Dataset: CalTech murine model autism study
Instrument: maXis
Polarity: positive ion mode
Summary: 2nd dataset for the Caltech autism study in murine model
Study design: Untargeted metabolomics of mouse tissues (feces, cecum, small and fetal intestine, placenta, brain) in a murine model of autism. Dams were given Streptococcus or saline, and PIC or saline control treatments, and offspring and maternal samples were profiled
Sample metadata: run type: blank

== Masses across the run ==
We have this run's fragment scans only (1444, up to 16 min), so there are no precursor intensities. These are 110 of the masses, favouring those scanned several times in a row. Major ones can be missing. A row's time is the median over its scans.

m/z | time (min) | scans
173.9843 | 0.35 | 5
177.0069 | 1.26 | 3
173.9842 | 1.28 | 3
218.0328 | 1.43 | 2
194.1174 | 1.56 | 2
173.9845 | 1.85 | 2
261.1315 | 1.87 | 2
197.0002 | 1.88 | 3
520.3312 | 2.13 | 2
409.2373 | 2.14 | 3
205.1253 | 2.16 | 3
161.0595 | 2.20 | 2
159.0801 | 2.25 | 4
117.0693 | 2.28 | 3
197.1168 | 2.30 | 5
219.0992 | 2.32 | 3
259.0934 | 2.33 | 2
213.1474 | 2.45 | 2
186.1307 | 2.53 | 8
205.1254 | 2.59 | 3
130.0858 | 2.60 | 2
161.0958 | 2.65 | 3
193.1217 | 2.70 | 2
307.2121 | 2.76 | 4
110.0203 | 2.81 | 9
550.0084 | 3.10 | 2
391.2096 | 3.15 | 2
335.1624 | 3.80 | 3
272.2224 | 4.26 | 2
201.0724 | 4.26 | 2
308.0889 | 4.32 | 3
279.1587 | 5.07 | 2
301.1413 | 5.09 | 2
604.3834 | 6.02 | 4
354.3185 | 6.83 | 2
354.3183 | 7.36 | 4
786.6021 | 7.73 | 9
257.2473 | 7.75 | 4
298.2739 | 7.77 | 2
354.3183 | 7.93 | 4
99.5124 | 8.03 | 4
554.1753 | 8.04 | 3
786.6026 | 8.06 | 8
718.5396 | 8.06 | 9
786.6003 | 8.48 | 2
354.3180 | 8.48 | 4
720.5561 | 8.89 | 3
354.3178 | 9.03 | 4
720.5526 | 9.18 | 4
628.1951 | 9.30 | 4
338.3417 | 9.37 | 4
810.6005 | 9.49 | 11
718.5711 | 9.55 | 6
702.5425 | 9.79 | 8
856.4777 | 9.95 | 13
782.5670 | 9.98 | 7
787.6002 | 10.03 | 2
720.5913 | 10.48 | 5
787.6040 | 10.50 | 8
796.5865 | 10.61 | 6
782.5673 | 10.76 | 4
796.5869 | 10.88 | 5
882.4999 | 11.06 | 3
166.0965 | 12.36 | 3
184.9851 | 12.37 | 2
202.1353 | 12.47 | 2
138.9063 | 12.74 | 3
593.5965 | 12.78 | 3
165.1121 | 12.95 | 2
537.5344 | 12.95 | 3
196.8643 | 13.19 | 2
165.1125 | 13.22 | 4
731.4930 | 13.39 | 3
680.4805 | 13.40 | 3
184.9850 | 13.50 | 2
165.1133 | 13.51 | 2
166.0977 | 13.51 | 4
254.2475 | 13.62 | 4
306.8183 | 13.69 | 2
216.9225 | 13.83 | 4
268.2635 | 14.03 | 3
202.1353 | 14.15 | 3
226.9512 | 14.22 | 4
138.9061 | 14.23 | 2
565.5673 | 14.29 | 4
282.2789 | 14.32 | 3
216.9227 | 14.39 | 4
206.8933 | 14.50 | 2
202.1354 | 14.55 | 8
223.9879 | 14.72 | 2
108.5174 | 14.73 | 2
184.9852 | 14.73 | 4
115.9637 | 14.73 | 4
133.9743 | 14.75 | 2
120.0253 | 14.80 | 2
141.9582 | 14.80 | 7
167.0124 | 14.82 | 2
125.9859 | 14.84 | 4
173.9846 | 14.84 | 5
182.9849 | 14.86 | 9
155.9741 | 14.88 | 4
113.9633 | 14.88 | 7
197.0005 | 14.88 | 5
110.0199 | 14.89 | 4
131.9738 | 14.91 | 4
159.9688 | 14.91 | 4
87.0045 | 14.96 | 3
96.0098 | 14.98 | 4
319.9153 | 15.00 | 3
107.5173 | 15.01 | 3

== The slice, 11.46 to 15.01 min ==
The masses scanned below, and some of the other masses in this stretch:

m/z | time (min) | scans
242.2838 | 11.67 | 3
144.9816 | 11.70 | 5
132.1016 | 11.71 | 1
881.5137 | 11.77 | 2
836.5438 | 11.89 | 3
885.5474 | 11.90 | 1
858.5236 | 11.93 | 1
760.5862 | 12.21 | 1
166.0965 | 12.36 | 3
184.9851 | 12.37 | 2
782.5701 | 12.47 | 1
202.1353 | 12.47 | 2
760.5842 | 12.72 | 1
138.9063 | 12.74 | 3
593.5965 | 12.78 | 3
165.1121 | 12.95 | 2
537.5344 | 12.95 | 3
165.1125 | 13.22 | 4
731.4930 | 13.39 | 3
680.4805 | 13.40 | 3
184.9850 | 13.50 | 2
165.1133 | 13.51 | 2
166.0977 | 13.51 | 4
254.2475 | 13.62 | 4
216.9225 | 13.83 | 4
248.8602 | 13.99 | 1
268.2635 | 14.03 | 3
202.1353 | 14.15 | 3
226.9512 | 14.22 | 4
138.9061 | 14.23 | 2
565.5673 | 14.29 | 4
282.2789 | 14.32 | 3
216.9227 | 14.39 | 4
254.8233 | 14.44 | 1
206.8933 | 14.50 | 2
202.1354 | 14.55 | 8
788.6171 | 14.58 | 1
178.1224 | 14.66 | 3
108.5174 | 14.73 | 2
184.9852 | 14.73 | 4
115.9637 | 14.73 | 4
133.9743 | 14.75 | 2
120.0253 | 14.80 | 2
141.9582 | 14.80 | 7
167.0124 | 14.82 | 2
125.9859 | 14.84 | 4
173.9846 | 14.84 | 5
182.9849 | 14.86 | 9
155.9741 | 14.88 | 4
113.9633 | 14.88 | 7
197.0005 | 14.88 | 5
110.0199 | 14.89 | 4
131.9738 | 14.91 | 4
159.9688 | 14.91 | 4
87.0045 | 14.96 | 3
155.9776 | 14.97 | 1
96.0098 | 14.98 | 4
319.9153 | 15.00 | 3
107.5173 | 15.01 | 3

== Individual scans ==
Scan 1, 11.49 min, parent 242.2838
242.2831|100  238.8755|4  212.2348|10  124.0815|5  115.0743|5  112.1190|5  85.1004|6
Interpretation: Composition C16H36N+; not identified further.

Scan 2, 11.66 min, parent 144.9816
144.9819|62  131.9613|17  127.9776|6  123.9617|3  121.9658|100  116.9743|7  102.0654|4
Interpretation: Reads as inorganic or metal-containing ion. (p = 0.80)

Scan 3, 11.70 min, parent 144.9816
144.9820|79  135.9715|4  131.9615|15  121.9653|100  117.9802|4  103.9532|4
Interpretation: Ion formula probably C2H7ClO3P+. A better scan would help confirm this. Some main peaks are unassigned, so the spectrum may be mixed.

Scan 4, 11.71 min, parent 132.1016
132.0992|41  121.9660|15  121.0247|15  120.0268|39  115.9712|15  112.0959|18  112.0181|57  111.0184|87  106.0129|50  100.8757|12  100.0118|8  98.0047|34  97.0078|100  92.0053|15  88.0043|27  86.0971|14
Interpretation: Ion C6H14NO2+, likely [M+H]+ of C6H13NO2; structure open. Some main peaks are unassigned, so the spectrum may be mixed.

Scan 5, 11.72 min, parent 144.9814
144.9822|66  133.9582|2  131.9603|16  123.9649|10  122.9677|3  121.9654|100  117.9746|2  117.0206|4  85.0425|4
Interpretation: Reads as inorganic or metal-containing ion. (p = 0.80)

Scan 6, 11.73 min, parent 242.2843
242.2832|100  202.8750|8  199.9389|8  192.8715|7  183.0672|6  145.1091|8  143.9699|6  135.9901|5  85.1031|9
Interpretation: Ion formula probably C16H36N+.

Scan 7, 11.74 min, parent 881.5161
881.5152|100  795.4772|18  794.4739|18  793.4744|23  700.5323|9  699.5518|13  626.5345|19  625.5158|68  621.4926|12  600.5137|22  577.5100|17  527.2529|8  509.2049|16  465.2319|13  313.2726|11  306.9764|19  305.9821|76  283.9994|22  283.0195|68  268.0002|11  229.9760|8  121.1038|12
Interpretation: Ion formula probably C45H79NaO13P+. (p = 0.67).
Peak assignments: 881.5152 C45H79NaO13P+ (precursor); 313.2726 C19H37O3+

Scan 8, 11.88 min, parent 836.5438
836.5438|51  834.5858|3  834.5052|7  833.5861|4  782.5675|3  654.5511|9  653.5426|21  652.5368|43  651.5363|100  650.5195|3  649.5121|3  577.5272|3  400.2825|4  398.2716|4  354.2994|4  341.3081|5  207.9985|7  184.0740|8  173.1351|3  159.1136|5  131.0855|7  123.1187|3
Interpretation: Fragments are those of a phosphatidylserine. Mass fits PS 40:6, C46H78NO10P, as [M+H]+. Only the total of carbons and double bonds is known.
Peak assignments: 836.5438 C46H79NO10P+ (precursor); 354.2994 C21H40NO3+; 207.9985 C5H7NO6P+; 131.0855 C10H11+

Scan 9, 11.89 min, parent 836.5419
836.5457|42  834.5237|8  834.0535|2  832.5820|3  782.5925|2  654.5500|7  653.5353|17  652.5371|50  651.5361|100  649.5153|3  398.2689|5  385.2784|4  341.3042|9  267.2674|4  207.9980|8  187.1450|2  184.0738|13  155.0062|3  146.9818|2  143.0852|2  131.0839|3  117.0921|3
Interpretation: Ion C46H79NO10P+, likely [M+H]+ of C46H78NO10P; structure open. (p = 0.94). Class: Glycerophospholipids.
Peak assignments: 836.5457 C46H79NO10P+ (precursor); 341.3042 C21H41O3+; 267.2674 C18H35O+

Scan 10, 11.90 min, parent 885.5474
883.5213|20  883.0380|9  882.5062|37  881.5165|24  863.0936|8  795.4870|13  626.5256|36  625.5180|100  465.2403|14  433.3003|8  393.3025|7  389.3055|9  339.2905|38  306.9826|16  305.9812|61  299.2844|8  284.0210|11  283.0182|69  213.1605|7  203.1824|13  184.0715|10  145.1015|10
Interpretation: Probably PI 38:5, C47H81O13P, as [M+H]+.

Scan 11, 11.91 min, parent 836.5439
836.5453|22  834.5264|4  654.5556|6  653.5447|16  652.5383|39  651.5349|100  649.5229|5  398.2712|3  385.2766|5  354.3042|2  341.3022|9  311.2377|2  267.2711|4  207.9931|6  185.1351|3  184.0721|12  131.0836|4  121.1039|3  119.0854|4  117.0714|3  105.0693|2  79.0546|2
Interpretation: Fragments are those of a phosphatidylserine. Mass fits PS 40:6, C46H78NO10P, as [M+H]+. Sum composition; the individual chains are not resolved.
Peak assignments: 836.5453 C46H79NO10P+ (precursor); 341.3022 C21H41O3+; 119.0854 C9H11+

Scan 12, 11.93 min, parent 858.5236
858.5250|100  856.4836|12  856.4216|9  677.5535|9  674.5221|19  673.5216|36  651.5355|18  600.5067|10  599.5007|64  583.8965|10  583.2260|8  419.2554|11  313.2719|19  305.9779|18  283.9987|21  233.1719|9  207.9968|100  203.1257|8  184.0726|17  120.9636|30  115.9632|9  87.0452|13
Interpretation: [M+Na]+ of PS 40:6, C46H78NO10P. This ion alone may not settle the call. (p = 0.91).
Peak assignments: 858.5250 C46H78NNaO10P+ (precursor); 313.2719 C19H37O3+; 207.9968 C3H8NNaO6P+; 203.1257 C10H19O4+; 87.0452 C4H7O2+

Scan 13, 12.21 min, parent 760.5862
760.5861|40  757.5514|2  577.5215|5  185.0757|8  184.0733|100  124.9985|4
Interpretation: Level 3: PC 34:1 | C42H82NO8P | [M+H]+. Only the total of carbons and double bonds is known.
Peak assignments: 760.5861 C42H83NO8P+ (precursor); 184.0733 C5H15NO4P+

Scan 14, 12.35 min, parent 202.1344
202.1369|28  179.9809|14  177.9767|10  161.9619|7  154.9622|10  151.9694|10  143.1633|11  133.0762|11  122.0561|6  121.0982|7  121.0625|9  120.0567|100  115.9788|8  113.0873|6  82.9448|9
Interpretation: Tentative formulas, best first: C12H16N3+, score 0.22. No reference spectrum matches.

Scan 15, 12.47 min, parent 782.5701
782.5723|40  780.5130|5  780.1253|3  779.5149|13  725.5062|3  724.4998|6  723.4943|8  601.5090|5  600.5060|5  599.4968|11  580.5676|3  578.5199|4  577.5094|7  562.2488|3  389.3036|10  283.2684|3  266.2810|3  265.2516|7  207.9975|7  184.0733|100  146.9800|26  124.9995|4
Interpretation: Composition C42H82NNaO8P+; not identified further. (p = 0.97).
Peak assignments: 782.5723 C42H82NNaO8P+ (precursor); 723.4943 C39H73NaO8P+ (C3H9N lost); 207.9975 C3H8NNaO6P+

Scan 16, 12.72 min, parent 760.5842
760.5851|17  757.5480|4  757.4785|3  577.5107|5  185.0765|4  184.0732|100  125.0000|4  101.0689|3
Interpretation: [M+H]+ of PC 34:1, C42H82NO8P (rule-based lipid annotation). Sum composition; the individual chains are not resolved.
Peak assignments: 760.5851 C42H83NO8P+ (precursor); 184.0732 C5H15NO4P+

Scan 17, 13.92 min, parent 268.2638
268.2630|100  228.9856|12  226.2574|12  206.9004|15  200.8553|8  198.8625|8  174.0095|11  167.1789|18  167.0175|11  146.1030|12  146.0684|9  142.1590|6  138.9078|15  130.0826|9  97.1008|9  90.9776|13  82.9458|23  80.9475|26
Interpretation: Ion formula probably C17H34NO+. This spectrum alone may not be enough to confirm it. Some main peaks are unassigned, so the spectrum may be mixed.

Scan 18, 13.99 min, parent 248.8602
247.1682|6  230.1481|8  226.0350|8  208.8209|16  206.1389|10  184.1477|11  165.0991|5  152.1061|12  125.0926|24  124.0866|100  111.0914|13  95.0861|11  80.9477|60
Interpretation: Formula: undetermined. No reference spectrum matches.

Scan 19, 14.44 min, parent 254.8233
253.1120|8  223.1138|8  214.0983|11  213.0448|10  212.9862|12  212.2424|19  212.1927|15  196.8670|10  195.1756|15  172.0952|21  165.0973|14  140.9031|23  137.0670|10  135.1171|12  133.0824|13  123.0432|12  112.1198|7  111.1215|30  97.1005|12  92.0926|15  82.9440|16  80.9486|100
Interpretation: Formula: undetermined. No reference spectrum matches.

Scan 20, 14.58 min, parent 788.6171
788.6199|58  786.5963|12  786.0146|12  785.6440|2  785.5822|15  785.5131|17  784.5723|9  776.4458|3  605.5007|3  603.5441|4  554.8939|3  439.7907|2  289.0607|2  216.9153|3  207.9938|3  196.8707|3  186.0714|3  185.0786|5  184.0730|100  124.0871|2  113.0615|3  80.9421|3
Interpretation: PC 36:1, C44H86NO8P, [M+H]+; phosphatidylcholine by its class-specific fragments.
Peak assignments: 788.6199 C44H87NO8P+ (precursor); 184.0730 C5H15NO4P+

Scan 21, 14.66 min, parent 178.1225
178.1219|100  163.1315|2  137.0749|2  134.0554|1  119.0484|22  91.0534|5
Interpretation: Composition C11H16NO+; not identified further. (p = 1.00).
Peak assignments: 178.1219 C11H16NO+ (precursor); 119.0484 C8H7O+ (C3H9N lost); 91.0534 C7H7+ (C4H9NO lost)

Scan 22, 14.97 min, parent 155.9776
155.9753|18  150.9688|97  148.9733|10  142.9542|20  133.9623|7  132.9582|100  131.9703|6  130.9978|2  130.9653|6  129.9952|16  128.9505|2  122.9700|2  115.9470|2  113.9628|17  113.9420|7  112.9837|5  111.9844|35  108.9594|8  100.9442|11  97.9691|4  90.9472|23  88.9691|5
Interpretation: Reads as inorganic or metal-containing ion. (p = 0.80)

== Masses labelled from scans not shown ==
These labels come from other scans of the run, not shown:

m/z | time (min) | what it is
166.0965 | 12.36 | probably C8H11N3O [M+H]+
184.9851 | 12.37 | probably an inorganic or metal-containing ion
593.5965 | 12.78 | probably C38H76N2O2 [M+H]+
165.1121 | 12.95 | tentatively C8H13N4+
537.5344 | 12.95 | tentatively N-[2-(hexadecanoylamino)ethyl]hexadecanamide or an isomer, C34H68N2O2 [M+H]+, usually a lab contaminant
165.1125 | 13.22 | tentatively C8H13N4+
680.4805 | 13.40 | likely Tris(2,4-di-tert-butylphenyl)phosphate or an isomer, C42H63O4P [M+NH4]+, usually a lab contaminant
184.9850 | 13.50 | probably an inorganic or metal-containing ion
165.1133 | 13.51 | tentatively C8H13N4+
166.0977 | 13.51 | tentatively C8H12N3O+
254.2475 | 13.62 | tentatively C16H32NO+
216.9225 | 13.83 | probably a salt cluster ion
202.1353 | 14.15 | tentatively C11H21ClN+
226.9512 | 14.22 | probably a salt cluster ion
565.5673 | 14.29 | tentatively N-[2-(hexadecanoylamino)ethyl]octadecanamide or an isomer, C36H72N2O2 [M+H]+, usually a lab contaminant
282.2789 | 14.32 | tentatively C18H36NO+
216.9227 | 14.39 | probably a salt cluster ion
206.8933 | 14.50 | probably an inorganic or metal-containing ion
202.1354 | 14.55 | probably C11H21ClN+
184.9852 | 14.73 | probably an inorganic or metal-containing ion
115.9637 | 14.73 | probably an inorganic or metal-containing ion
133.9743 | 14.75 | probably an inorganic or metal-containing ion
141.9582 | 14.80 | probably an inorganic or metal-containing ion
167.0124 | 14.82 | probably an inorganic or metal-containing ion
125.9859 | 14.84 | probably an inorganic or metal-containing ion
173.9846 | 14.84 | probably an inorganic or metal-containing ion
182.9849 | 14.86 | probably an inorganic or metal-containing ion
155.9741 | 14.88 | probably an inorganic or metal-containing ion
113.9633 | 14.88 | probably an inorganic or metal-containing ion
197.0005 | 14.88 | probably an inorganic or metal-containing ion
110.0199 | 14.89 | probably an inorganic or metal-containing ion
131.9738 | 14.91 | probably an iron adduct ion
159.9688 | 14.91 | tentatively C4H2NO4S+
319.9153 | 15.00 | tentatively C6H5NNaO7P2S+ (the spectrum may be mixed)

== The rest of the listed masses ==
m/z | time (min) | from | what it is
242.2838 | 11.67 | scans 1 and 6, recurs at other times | probably C16H36N+ (perhaps background, or a peak's tail)
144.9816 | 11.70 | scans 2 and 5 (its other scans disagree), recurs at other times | probably an inorganic or metal-containing ion (perhaps background, or a peak's tail)
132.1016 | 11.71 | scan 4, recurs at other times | probably C6H13NO2 [M+H]+ (the spectrum may be mixed) (perhaps background, or a peak's tail)
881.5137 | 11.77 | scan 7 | tentatively C45H79NaO13P+
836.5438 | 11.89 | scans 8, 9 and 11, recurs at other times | PS 40:6, C46H78NO10P [M+H]+ (perhaps background, or a peak's tail)
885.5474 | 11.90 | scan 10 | likely PI 38:5, C47H81O13P [M+H]+
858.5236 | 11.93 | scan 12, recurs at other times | likely PS 40:6, C46H78NO10P [M+Na]+ (perhaps background, or a peak's tail)
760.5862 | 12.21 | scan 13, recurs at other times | PC 34:1, C42H82NO8P [M+H]+ (perhaps background, or a peak's tail)
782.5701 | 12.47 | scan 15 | C42H82NNaO8P+
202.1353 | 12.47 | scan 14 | unknown
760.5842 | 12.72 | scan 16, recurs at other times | PC 34:1, C42H82NO8P [M+H]+ (perhaps background, or a peak's tail)
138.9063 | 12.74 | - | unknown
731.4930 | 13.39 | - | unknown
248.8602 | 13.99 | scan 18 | unknown
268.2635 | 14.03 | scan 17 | tentatively C17H34NO+ (the spectrum may be mixed)
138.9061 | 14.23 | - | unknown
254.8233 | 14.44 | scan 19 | unknown
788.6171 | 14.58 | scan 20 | PC 36:1, C44H86NO8P [M+H]+
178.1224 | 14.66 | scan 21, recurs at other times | C11H16NO+ (perhaps background, or a peak's tail)
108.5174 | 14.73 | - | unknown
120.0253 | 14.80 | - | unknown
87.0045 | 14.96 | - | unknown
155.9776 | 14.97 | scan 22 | probably an inorganic or metal-containing ion
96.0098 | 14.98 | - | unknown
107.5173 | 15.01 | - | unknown